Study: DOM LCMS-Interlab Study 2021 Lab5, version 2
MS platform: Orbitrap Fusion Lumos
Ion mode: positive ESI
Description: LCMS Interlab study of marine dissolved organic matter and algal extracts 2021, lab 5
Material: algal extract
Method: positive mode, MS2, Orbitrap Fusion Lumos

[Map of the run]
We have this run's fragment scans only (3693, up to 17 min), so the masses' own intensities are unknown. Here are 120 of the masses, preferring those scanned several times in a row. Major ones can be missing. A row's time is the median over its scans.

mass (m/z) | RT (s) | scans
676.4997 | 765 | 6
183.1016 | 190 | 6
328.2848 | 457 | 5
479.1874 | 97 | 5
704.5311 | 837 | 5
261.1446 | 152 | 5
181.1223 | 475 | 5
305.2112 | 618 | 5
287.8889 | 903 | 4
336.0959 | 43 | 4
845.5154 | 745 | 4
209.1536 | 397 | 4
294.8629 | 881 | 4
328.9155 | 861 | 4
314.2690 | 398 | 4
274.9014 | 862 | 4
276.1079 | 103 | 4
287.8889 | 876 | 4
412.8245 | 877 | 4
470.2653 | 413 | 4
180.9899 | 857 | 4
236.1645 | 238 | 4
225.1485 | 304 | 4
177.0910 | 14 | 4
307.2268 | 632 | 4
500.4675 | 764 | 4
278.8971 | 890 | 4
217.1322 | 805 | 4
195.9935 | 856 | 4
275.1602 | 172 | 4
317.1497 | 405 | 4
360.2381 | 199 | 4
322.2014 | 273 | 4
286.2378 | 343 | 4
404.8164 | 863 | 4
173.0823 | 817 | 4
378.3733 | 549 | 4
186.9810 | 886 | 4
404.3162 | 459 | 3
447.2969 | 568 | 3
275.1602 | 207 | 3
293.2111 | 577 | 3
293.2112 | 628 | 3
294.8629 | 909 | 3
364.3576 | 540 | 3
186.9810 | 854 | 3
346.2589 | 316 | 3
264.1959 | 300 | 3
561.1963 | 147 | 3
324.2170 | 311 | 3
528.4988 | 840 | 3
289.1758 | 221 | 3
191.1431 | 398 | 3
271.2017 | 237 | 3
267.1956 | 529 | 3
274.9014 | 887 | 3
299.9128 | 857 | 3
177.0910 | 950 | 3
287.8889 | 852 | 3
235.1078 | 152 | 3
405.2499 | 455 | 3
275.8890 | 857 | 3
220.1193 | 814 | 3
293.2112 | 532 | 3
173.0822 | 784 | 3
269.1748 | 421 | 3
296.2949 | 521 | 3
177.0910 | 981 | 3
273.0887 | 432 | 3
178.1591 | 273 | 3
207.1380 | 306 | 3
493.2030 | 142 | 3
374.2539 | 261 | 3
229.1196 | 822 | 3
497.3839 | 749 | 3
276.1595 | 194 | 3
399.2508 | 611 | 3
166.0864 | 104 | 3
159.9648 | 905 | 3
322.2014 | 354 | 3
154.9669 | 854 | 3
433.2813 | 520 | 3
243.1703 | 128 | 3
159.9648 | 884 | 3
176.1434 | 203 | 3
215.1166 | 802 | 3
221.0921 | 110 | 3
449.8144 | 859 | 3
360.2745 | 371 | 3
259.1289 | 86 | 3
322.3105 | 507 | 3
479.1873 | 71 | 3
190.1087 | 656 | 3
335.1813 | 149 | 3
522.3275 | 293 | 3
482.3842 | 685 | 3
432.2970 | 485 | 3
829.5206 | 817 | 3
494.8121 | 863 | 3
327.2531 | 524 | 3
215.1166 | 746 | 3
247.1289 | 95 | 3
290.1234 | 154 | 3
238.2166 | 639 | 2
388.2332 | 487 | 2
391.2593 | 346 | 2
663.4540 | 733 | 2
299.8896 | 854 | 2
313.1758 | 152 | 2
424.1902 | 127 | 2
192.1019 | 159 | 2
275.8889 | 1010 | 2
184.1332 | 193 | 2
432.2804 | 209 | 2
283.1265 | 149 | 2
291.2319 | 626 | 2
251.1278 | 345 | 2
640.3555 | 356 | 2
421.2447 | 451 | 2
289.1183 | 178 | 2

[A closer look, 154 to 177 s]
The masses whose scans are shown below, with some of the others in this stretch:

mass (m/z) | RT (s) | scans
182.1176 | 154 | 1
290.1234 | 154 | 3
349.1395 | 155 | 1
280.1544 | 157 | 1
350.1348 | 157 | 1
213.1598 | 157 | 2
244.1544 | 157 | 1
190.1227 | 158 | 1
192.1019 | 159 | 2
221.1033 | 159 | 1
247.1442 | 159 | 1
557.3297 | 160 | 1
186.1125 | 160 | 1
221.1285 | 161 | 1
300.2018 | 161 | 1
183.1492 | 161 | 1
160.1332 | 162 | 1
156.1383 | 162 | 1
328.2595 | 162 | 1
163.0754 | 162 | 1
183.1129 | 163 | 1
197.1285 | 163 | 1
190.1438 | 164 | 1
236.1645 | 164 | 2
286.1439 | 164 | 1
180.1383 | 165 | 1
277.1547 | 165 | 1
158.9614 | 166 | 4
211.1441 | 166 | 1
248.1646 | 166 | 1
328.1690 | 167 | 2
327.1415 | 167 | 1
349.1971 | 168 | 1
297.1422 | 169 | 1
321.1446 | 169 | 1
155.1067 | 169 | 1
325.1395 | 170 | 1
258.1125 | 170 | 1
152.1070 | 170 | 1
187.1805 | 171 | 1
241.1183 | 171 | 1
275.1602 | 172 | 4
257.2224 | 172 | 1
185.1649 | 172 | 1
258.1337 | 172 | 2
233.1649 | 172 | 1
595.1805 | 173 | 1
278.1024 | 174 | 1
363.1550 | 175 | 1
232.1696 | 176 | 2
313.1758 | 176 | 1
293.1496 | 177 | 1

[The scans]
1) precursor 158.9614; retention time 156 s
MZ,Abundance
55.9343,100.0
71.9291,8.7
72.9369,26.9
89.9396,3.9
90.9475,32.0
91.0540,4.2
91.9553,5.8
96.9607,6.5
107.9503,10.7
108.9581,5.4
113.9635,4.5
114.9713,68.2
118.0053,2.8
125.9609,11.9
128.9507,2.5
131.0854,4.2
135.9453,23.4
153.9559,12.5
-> Likely salt cluster ion. (p = 0.80)

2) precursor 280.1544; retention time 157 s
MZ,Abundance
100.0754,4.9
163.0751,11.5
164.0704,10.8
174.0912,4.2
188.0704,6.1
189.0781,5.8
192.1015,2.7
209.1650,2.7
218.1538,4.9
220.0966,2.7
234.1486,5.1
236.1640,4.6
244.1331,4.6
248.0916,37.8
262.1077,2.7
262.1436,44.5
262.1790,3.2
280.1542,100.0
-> Ion formula C15H22NO4+; adduct and structure open. (p = 0.99).
Peak formulas, by exact mass:
  100.0754 C5H10NO+ (C10H12O3 lost)
  163.0751 C10H11O2+ (C5H11NO2 lost)
  164.0704 C9H10NO2+ (C6H12O2 lost)
  174.0912 C11H12NO+ (C4H10O3 lost)
  189.0781 C11H11NO2+•
  192.1015 C11H14NO2+ (C4H8O2 lost)
  218.1538 C14H20NO+ (CH2O3 lost)
  220.0966 C12H14NO3+ (C3H8O lost)
  234.1486 C14H20NO2+ (CH2O2 lost)
  236.1640 C14H22NO2+ (CO2 lost)
  244.1331 C15H18NO2+ (2 H2O lost)
  262.1436 C15H20NO3+ (H2O lost)
  280.1542 C15H22NO4+ precursor

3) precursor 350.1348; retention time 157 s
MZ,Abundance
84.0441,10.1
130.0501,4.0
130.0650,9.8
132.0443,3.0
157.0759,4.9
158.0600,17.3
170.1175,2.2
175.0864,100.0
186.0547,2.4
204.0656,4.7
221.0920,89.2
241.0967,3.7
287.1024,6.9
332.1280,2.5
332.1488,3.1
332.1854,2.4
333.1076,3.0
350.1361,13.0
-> C16H20N3O6+; most likely C16H19N3O6 as [M+H]+. No structure assigned. (p = 0.99). Likely class: Carboxylic acids and derivatives.
Peak formulas, by exact mass:
  84.0441 C4H6NO+
  130.0650 C9H8N+
  157.0759 C10H9N2+ (C6H11NO6 lost)
  158.0600 C10H8NO+ (C6H12N2O5 lost)
  175.0864 C10H11N2O+ (C6H9NO5 lost)
  204.0656 C11H10NO3+ (C5H10N2O3 lost)
  221.0920 C11H13N2O3+ (C5H7NO3 lost)
  287.1024 C15H15N2O4+ (CH5NO2 lost)
  350.1361 C16H20N3O6+ precursor
Structure candidates for C16H19N3O6 [M+H]+, most likely first:
  NC(CCC(=O)NC(CC1C(O)=Nc2ccccc21)C(=O)O)C(=O)O (in silico), p=12%
  NC(CCC(=O)NC(Cc1c[nH]c2ccc(O)cc12)C(=O)O)C(=O)O, p=4%
  something else, p=84%

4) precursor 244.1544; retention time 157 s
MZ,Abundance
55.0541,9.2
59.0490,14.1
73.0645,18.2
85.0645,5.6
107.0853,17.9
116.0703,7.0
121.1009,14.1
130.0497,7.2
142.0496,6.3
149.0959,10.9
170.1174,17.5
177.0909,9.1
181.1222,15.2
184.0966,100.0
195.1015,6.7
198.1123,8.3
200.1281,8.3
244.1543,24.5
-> Ion formula C12H22NO4+; adduct and structure open. (p = 0.93).
Peak formulas, by exact mass:
  55.0541 C4H7+ (C8H15NO4 lost)
  59.0490 C3H7O+ (C9H15NO3 lost)
  73.0645 C4H9O+ (C8H13NO3 lost)
  85.0645 C5H9O+ (C7H13NO3 lost)
  107.0853 C8H11+ (C4H11NO4 lost)
  116.0703 C5H10NO2+ (C7H12O2 lost)
  121.1009 C9H13+ (C3H9NO4 lost)
  130.0497 C5H8NO3+ (C7H14O lost)
  142.0496 C6H8NO3+ (C6H14O lost)
  149.0959 C10H13O+
  170.1174 C9H16NO2+ (C3H6O2 lost)
  177.0909 C11H13O2+
  181.1222 C11H17O2+ (CH5NO2 lost)
  184.0966 C9H14NO3+ (C3H8O lost)
  195.1015 C11H15O3+
  198.1123 C10H16NO3+ (C2H6O lost)
  200.1281 C10H18NO3+ (C2H4O lost)
  244.1543 C12H22NO4+ precursor

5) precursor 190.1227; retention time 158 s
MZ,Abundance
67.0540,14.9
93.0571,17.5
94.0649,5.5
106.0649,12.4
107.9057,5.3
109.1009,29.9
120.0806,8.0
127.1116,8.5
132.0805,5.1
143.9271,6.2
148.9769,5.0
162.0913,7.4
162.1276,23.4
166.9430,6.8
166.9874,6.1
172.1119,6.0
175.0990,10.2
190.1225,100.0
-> Ion formula C12H16NO+; adduct and structure open. (p = 0.96).
Peak formulas, by exact mass:
  67.0540 C5H7+ (C7H9NO lost)
  93.0571 C6H7N+•
  94.0649 C6H8N+ (C6H8O lost)
  106.0649 C7H8N+ (C5H8O lost)
  109.1009 C8H13+ (C4H3NO lost)
  120.0806 C8H10N+ (C4H6O lost)
  132.0805 C9H10N+ (C3H6O lost)
  162.0913 C10H12NO+ (C2H4 lost)
  162.1276 C11H16N+ (CO lost)
  172.1119 C12H14N+ (H2O lost)
  175.0990 C11H13NO+•
  190.1225 C12H16NO+ precursor

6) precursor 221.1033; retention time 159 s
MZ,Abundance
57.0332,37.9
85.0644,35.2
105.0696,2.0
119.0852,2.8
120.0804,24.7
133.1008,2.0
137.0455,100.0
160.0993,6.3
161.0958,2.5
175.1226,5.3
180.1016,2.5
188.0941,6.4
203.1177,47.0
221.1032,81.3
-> C10H13N4O2+; most likely C10H12N4O2 as [M+H]+. No structure assigned. (p = 0.77). Likely class: Imidazopyrimidines.
Peak formulas, by exact mass:
  57.0332 C3H5O+ (C7H8N4O lost)
  85.0644 C5H9O+ (C5H4N4O lost)
  120.0804 C8H10N+ (C2H3N3O2 lost)
  137.0455 C5H5N4O+ (C5H8O lost)
  221.1032 C10H13N4O2+ precursor
Structure candidates for C10H12N4O2 [M+H]+, most likely first:
  CCC(=O)CCn1cnc2c(=O)[nH]cnc21 (in silico), p=14%
  something else, p=86%

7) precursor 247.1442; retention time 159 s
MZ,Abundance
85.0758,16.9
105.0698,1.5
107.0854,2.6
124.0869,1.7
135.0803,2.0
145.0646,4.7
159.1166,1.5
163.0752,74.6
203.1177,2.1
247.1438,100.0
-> Ion formula C14H19N2O2+; adduct and structure open. (p = 0.98).
Peak formulas, by exact mass:
  85.0758 C4H9N2+ (C10H10O2 lost)
  145.0646 C10H9O+ (C4H10N2O lost)
  163.0752 C10H11O2+ (C4H8N2 lost)
  247.1438 C14H19N2O2+ precursor

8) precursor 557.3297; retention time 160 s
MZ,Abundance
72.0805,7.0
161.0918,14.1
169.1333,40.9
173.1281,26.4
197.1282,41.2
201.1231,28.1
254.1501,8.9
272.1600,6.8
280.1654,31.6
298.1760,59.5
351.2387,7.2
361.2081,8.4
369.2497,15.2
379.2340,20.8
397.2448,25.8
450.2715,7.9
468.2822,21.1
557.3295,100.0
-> C25H45N6O8+; most likely C25H44N6O8 as [M+H]+. No structure assigned. (p = 0.99). Likely class: Polypeptides.
Peak formulas, by exact mass:
  72.0805 C4H10N+
  161.0918 C6H13N2O3+
  169.1333 C9H17N2O+
  173.1281 C8H17N2O2+
  197.1282 C10H17N2O2+
  201.1231 C9H17N2O3+
  254.1501 C12H20N3O3+
  272.1600 C12H22N3O4+
  280.1654 C14H22N3O3+
  298.1760 C14H24N3O4+
  351.2387 C18H31N4O3+
  361.2081 C15H29N4O6+ (C10H16N2O2 lost)
  369.2497 C18H33N4O4+ (C7H12N2O4 lost)
  379.2340 C19H31N4O4+ (C6H14N2O4 lost)
  557.3295 C25H45N6O8+ precursor

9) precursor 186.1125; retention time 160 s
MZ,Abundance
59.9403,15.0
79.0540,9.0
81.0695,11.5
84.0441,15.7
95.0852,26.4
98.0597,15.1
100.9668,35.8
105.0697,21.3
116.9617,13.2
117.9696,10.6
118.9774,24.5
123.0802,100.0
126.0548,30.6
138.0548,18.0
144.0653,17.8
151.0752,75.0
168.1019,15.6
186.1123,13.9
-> Ion formula C9H16NO3+; adduct and structure open. (p = 1.00).
Peak formulas, by exact mass:
  79.0540 C6H7+ (C3H9NO3 lost)
  81.0695 C6H9+ (C3H7NO3 lost)
  95.0852 C7H11+ (C2H5NO3 lost)
  105.0697 C8H9+
  123.0802 C8H11O+ (CH5NO2 lost)
  151.0752 C9H11O2+ (H2O + NH3 lost)
  168.1019 C9H14NO2+ (H2O lost)
  186.1123 C9H16NO3+ precursor

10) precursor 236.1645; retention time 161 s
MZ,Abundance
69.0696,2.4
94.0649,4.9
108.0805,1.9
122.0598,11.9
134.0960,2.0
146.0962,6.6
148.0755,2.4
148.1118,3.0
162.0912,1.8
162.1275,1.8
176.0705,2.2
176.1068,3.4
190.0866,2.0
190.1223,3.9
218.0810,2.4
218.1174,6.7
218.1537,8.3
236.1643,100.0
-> Ion formula probably C14H22NO2+. (p = 0.89).
Peak formulas, by exact mass:
  69.0696 C5H9+ (C9H13NO2 lost)
  94.0649 C6H8N+ (C8H14O2 lost)
  108.0805 C7H10N+ (C7H12O2 lost)
  122.0598 C7H8NO+ (C7H14O lost)
  134.0960 C9H12N+ (C5H10O2 lost)
  146.0962 C10H12N+ (C4H10O2 lost)
  148.0755 C9H10NO+ (C5H12O lost)
  148.1118 C10H14N+ (C4H8O2 lost)
  162.0912 C10H12NO+ (C4H10O lost)
  162.1275 C11H16N+ (C3H6O2 lost)
  176.1068 C11H14NO+ (C3H8O lost)
  190.1223 C12H16NO+ (C2H6O lost)
  218.1537 C14H20NO+ (H2O lost)
  236.1643 C14H22NO2+ precursor

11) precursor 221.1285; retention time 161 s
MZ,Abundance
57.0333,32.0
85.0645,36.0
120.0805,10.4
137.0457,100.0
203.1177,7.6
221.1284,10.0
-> Ion formula probably C12H17N2O2+.

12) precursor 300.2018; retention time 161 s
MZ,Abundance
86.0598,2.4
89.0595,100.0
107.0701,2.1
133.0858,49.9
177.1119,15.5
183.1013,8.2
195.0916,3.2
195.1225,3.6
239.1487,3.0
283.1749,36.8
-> [M+NH4]+ of C12H26O7: Hexaethylene glycol, OCCOCCOCCOCCOCCOCCO. (p = 0.94). Likely class: Organooxygen compounds.
Peak formulas, by exact mass:
  89.0595 C4H9O2+ from *CCOCCO
  133.0858 C6H13O3+ from *CCOCCOCCO
  183.1013 C10H15O3+
  283.1749 C12H27O7+ (NH3 lost)
Structure candidates for C12H26O7 [M+NH4]+, most likely first:
  Hexaethylene glycol, OCCOCCOCCOCCOCCOCCO, p=94%
  something else, p=6%

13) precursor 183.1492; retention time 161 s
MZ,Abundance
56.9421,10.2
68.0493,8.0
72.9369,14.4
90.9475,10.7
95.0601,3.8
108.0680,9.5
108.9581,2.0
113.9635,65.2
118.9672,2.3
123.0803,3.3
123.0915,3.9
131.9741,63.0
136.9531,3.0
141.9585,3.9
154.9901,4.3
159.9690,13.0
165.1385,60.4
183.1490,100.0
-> Ion formula probably C10H19N2O+.

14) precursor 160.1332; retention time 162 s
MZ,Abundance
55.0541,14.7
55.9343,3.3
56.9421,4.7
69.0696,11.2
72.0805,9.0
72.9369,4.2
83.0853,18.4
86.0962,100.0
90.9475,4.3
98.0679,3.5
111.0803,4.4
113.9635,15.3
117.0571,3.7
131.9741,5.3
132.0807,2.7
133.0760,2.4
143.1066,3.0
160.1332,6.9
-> Ion formula C8H18NO2+; adduct and structure open. (p = 1.00).
Peak formulas, by exact mass:
  55.0541 C4H7+ (C4H11NO2 lost)
  69.0696 C5H9+ (C3H9NO2 lost)
  72.0805 C4H10N+ (C4H8O2 lost)
  83.0853 C6H11+ (C2H7NO2 lost)
  86.0962 C5H12N+ (C3H6O2 lost)
  111.0803 C7H11O+
  160.1332 C8H18NO2+ precursor

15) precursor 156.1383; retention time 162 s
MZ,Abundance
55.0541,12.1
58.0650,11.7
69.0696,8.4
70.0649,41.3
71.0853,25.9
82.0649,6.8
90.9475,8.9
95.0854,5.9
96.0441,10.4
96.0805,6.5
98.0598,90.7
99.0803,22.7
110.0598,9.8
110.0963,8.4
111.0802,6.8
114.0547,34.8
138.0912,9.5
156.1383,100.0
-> C9H18NO+; most likely C9H17NO as [M+H]+. No structure assigned. (p = 0.75).
Peak formulas, by exact mass:
  55.0541 C4H7+ (C5H11NO lost)
  58.0650 C3H8N+ (C6H10O lost)
  69.0696 C5H9+ (C4H9NO lost)
  70.0649 C4H8N+ (C5H10O lost)
  71.0853 C5H11+ (C4H7NO lost)
  82.0649 C5H8N+ (C4H10O lost)
  95.0854 C7H11+ (C2H7NO lost)
  96.0805 C6H10N+ (C3H8O lost)
  98.0598 C5H8NO+ (C4H10 lost)
  99.0803 C6H11O+ (C3H7N lost)
  110.0963 C7H12N+ (C2H6O lost)
  111.0802 C7H11O+ (C2H7N lost)
  156.1383 C9H18NO+ precursor

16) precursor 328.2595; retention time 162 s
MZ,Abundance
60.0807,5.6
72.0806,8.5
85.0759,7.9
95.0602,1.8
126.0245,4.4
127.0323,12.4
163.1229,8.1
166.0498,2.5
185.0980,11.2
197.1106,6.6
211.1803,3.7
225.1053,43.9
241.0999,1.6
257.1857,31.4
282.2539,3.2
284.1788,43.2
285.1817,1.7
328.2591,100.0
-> Small ions: 85.0759 C4H9N2+, 72.0806 C4H10N+, 60.0807 C3H10N+.

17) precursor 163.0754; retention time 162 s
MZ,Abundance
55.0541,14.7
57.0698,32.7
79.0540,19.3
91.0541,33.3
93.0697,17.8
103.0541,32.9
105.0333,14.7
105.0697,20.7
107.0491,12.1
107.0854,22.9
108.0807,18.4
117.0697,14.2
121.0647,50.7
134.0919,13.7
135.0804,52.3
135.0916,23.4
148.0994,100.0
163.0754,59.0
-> Ion formula C10H11O2+; adduct and structure open. Possibly formed in the source. (p = 1.00).
Peak formulas, by exact mass:
  55.0541 C4H7+ (C6H4O2 lost)
  79.0540 C6H7+ (C4H4O2 lost)
  91.0541 C7H7+ (C3H4O2 lost)
  93.0697 C7H9+ (C3H2O2 lost)
  103.0541 C8H7+ (C2H4O2 lost)
  105.0333 C7H5O+ (C3H6O lost)
  105.0697 C8H9+ (C2H2O2 lost)
  107.0491 C7H7O+ (C3H4O lost)
  107.0854 C8H11+ (C2O2 lost)
  117.0697 C9H9+ (CH2O2 lost)
  121.0647 C8H9O+ (C2H2O lost)
  135.0804 C9H11O+ (CO lost)
  163.0754 C10H11O2+ precursor

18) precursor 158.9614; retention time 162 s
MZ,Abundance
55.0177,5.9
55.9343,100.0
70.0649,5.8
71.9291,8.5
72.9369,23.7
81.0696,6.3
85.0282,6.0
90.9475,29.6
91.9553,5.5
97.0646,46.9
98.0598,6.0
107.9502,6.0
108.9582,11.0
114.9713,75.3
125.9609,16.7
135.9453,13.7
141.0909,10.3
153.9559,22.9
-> Likely salt cluster ion. (p = 0.80)

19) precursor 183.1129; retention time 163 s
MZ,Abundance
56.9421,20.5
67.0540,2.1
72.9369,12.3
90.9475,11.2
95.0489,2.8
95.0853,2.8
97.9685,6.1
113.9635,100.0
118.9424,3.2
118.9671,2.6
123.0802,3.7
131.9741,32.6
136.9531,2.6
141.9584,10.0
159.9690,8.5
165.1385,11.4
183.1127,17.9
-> Likely inorganic or metal-containing ion. This scan alone may not settle the call. (p = 0.78)

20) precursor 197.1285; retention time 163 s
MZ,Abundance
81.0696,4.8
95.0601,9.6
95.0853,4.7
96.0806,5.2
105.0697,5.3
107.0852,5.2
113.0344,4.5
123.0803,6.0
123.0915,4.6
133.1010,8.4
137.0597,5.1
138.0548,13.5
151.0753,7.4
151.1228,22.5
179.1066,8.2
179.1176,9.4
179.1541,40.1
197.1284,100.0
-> Ion formula C10H17N2O2+; adduct and structure open. (p = 0.99).
Peak formulas, by exact mass:
  81.0696 C6H9+ (C4H8N2O2 lost)
  95.0601 C5H7N2+ (C5H10O2 lost)
  95.0853 C7H11+ (C3H6N2O2 lost)
  96.0806 C6H10N+ (C4H7NO2 lost)
  105.0697 C8H9+ (C2H8N2O2 lost)
  107.0852 C8H11+ (C2H6N2O2 lost)
  113.0344 C4H5N2O2+ (C6H12 lost)
  123.0803 C8H11O+ (C2H6N2O lost)
  123.0915 C7H11N2+ (C3H6O2 lost)
  137.0597 C8H9O2+ (C2H8N2 lost)
  138.0548 C7H8NO2+ (C3H9N lost)
  151.0753 C9H11O2+ (CH6N2 lost)
  151.1228 C9H15N2+ (CH2O2 lost)
  179.1176 C10H15N2O+ (H2O lost)
  197.1284 C10H17N2O2+ precursor

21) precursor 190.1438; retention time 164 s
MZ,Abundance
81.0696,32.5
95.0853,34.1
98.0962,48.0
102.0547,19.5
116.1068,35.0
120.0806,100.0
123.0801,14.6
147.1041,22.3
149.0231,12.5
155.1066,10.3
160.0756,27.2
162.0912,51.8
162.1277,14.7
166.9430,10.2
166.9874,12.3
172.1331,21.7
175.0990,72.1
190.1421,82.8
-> Ion formula probably C9H20NO3+. (p = 0.84).
Peak formulas, by exact mass:
  81.0696 C6H9+
  95.0853 C7H11+
  98.0962 C6H12N+ (C3H8O3 lost)
  102.0547 C4H8NO2+ (C5H12O lost)
  116.1068 C6H14NO+ (C3H6O2 lost)
  120.0806 C8H10N+
  123.0801 C8H11O+
  155.1066 C9H15O2+ (H2O + NH3 lost)
  172.1331 C9H18NO2+ (H2O lost)
  190.1421 C9H20NO3+ precursor

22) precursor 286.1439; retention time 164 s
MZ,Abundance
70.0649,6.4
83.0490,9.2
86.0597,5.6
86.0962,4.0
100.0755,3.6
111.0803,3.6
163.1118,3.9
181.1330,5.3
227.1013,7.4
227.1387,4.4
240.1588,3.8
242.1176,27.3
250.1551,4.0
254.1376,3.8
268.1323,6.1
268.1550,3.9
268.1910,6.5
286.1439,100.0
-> Ion formula C17H20NO3+; adduct and structure open. (p = 0.97).
Peak formulas, by exact mass:
  70.0649 C4H8N+
  83.0490 C5H7O+
  86.0597 C4H8NO+
  86.0962 C5H12N+
  100.0755 C5H10NO+ (C12H10O2 lost)
  111.0803 C7H11O+ (C10H9NO2 lost)
  163.1118 C11H15O+ (C6H5NO2 lost)
  242.1176 C15H16NO2+ (C2H4O lost)
  268.1323 C17H18NO2+ (H2O lost)
  286.1439 C17H20NO3+ precursor
Structure candidates for C17H21NO4 [M+H-H2O]+, most likely first:
  Hydromorphinol, CN1CCC23c4c5ccc(O)c4OC2C(O)CCC3(O)C1C5, p=18%
  something else, p=82%

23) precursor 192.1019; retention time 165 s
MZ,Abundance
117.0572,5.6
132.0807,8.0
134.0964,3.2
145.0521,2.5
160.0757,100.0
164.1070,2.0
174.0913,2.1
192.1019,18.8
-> Ion formula C11H14NO2+; adduct and structure open. (p = 1.00).
Peak formulas, by exact mass:
  132.0807 C9H10N+ (C2H4O2 lost)
  160.0757 C10H10NO+ (CH4O lost)
  192.1019 C11H14NO2+ precursor

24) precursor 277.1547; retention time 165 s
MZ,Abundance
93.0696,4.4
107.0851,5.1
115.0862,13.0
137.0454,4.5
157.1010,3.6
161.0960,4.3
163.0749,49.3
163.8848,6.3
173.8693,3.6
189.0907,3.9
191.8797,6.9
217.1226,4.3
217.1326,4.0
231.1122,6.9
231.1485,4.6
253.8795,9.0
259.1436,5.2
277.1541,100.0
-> Ion formula probably C15H21N2O3+. (p = 0.65).
Peak formulas, by exact mass:
  93.0696 C7H9+ (C8H12N2O3 lost)
  107.0851 C8H11+ (C7H10N2O3 lost)
  115.0862 C5H11N2O+ (C10H10O2 lost)
  157.1010 C12H13+ (C3H8N2O3 lost)
  161.0960 C11H13O+ (C4H8N2O2 lost)
  163.0749 C10H11O2+ (C5H10N2O lost)
  189.0907 C12H13O2+ (C3H8N2O lost)
  217.1226 C14H17O2+ (CH4N2O lost)
  217.1326 C13H17N2O+ (C2H4O2 lost)
  231.1122 C13H15N2O2+ (C2H6O lost)
  231.1485 C14H19N2O+ (CH2O2 lost)
  259.1436 C15H19N2O2+ (H2O lost)
  277.1541 C15H21N2O3+ precursor

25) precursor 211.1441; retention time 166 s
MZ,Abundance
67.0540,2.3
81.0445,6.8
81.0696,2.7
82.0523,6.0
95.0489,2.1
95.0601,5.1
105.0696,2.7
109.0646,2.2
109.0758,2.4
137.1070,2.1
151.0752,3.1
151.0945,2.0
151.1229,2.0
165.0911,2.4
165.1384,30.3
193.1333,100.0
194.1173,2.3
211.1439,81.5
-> C11H19N2O2+; most likely C11H18N2O2 as [M+H]+. No structure assigned. (p = 0.93). Likely class: Fatty Acyls. This scan alone may not settle the call.
Peak formulas, by exact mass:
  81.0445 C4H5N2+ (C7H14O2 lost)
  95.0601 C5H7N2+ (C6H12O2 lost)
  165.1384 C10H17N2+ (CH2O2 lost)
  193.1333 C11H17N2O+ (H2O lost)
  211.1439 C11H19N2O2+ precursor
Structure candidates for C11H18N2O2 [M+H]+, most likely first:
  8-(1H-imidazol-5-yl)octanoic acid, O=C(O)CCCCCCCc1cnc[nH]1, p=40%
  something else, p=60%

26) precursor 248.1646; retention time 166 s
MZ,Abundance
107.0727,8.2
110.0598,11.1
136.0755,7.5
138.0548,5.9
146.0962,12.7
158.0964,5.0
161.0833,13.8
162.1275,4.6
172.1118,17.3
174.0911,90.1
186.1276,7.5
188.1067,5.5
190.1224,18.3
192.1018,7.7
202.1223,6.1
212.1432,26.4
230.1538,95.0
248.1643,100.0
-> C15H22NO2+; most likely C15H21NO2 as [M+H]+. No structure assigned. (p = 0.96).
Peak formulas, by exact mass:
  110.0598 C6H8NO+ (C9H14O lost)
  136.0755 C8H10NO+ (C7H12O lost)
  138.0548 C7H8NO2+ (C8H14 lost)
  146.0962 C10H12N+ (C5H10O2 lost)
  158.0964 C11H12N+ (C4H10O2 lost)
  161.0833 C10H11NO+•
  162.1275 C11H16N+ (C4H6O2 lost)
  172.1118 C12H14N+ (C3H8O2 lost)
  174.0911 C11H12NO+ (C4H10O lost)
  186.1276 C13H16N+ (C2H6O2 lost)
  188.1067 C12H14NO+ (C3H8O lost)
  190.1224 C12H16NO+ (C3H6O lost)
  192.1018 C11H14NO2+ (C4H8 lost)
  202.1223 C13H16NO+ (C2H6O lost)
  212.1432 C15H18N+ (2 H2O lost)
  230.1538 C15H20NO+ (H2O lost)
  248.1643 C15H22NO2+ precursor
Structure candidates for C15H21NO2 [M+H]+, most likely first:
  Cc1cccc(C(=O)C2CC(C)(C)OC2(C)C)n1, p=5%
  Cc1ccnc(C(=O)C2CC(C)(C)OC2(C)C)c1, p=5%
  something else, p=90%

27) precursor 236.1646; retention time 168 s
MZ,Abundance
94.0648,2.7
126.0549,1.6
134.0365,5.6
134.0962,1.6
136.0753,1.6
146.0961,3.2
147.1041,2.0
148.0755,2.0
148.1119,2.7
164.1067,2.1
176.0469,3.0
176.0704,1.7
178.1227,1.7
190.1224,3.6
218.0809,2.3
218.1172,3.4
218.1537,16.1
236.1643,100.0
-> Ion formula C14H22NO2+; adduct and structure open. (p = 0.97).
Peak formulas, by exact mass:
  94.0648 C6H8N+ (C8H14O2 lost)
  126.0549 C6H8NO2+ (C8H14 lost)
  134.0365 C8H6O2+•
  134.0962 C9H12N+ (C5H10O2 lost)
  136.0753 C8H10NO+ (C6H12O lost)
  146.0961 C10H12N+ (C4H10O2 lost)
  147.1041 C10H13N+•
  148.0755 C9H10NO+ (C5H12O lost)
  148.1119 C10H14N+ (C4H8O2 lost)
  164.1067 C10H14NO+ (C4H8O lost)
  178.1227 C11H16NO+ (C3H6O lost)
  190.1224 C12H16NO+ (C2H6O lost)
  218.1537 C14H20NO+ (H2O lost)
  236.1643 C14H22NO2+ precursor
Structure candidates for C14H21NO2 [M+H]+, most likely first:
  JBIR-54, CCC=CC=CC(C)(O)C1=CC(=O)CC(C)N1, p=26%
  CC1=C2CC3(C)C(=CC2NO1)CCC(O)C3C, p=18%
  CCC(=O)C1=C(C)NC(C)=C(C(=O)CC)C1C, p=4%
  something else, p=52%

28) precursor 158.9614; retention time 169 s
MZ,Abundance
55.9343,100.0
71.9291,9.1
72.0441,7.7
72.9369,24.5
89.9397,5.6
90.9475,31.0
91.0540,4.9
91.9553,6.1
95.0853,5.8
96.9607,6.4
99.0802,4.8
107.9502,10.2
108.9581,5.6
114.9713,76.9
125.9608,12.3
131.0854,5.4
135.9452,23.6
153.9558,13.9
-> Likely salt cluster ion. (p = 0.80)

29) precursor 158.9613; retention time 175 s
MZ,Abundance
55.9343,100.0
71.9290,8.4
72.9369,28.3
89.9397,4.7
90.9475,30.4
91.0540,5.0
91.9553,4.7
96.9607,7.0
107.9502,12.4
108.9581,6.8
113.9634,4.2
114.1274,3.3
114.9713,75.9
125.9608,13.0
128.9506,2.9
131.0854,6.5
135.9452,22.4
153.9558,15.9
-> Likely salt cluster ion. (p = 0.80)

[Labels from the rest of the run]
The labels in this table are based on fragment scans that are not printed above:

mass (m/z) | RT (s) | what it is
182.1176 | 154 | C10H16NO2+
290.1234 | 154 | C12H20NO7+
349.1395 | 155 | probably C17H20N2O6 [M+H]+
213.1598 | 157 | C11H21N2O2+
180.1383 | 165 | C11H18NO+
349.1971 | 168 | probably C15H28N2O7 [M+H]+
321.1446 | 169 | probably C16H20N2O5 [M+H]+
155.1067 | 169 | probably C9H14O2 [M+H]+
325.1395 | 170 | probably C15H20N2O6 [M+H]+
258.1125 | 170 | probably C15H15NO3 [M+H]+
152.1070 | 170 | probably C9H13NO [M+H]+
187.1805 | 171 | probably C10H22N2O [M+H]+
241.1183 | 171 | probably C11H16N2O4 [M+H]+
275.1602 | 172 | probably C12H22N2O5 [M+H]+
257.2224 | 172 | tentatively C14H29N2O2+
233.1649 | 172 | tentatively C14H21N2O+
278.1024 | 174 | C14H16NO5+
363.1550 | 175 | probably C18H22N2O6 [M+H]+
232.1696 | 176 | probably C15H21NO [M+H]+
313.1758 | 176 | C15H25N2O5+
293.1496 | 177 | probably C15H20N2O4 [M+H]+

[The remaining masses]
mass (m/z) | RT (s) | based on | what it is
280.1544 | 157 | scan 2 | C15H22NO4+
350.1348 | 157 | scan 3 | probably C16H19N3O6 [M+H]+
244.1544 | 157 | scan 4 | C12H22NO4+
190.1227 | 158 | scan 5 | C12H16NO+
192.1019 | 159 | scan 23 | C11H14NO2+
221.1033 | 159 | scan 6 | probably C10H12N4O2 [M+H]+
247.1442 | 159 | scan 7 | C14H19N2O2+
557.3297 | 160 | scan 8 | probably C25H44N6O8 [M+H]+
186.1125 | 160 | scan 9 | C9H16NO3+
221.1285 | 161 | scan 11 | tentatively C12H17N2O2+
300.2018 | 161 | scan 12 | Hexaethylene glycol, C12H26O7 [M+NH4]+, usually a lab contaminant
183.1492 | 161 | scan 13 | tentatively C10H19N2O+
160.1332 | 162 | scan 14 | C8H18NO2+
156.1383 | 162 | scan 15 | probably C9H17NO [M+H]+
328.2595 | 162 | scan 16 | unknown
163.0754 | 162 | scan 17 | C10H11O2+
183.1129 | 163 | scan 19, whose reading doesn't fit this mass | unknown
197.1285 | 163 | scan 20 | C10H17N2O2+
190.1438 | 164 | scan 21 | tentatively C9H20NO3+
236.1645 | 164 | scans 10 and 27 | tentatively C14H22NO2+
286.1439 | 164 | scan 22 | C17H20NO3+
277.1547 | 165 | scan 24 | tentatively C15H21N2O3+
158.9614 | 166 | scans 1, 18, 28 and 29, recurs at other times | probably a salt cluster ion (perhaps background, or a peak's tail)
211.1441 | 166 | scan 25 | probably C11H18N2O2 [M+H]+
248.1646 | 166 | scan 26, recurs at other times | probably C15H21NO2 [M+H]+ (perhaps background, or a peak's tail)
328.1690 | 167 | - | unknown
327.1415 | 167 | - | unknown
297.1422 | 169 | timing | probably [M+Na]+ of the molecule that gives 275.1602 (C12H22N2O5)
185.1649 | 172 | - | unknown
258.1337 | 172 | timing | probably [M+H-NH3]+ of the molecule that gives 275.1602 (C12H22N2O5)
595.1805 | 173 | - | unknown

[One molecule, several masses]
- At 172 s, 3 masses probably come from one molecule, C12H22N2O5: 275.1602 [M+H]+, 297.1422 [M+Na]+ and 258.1337 [M+H-NH3]+.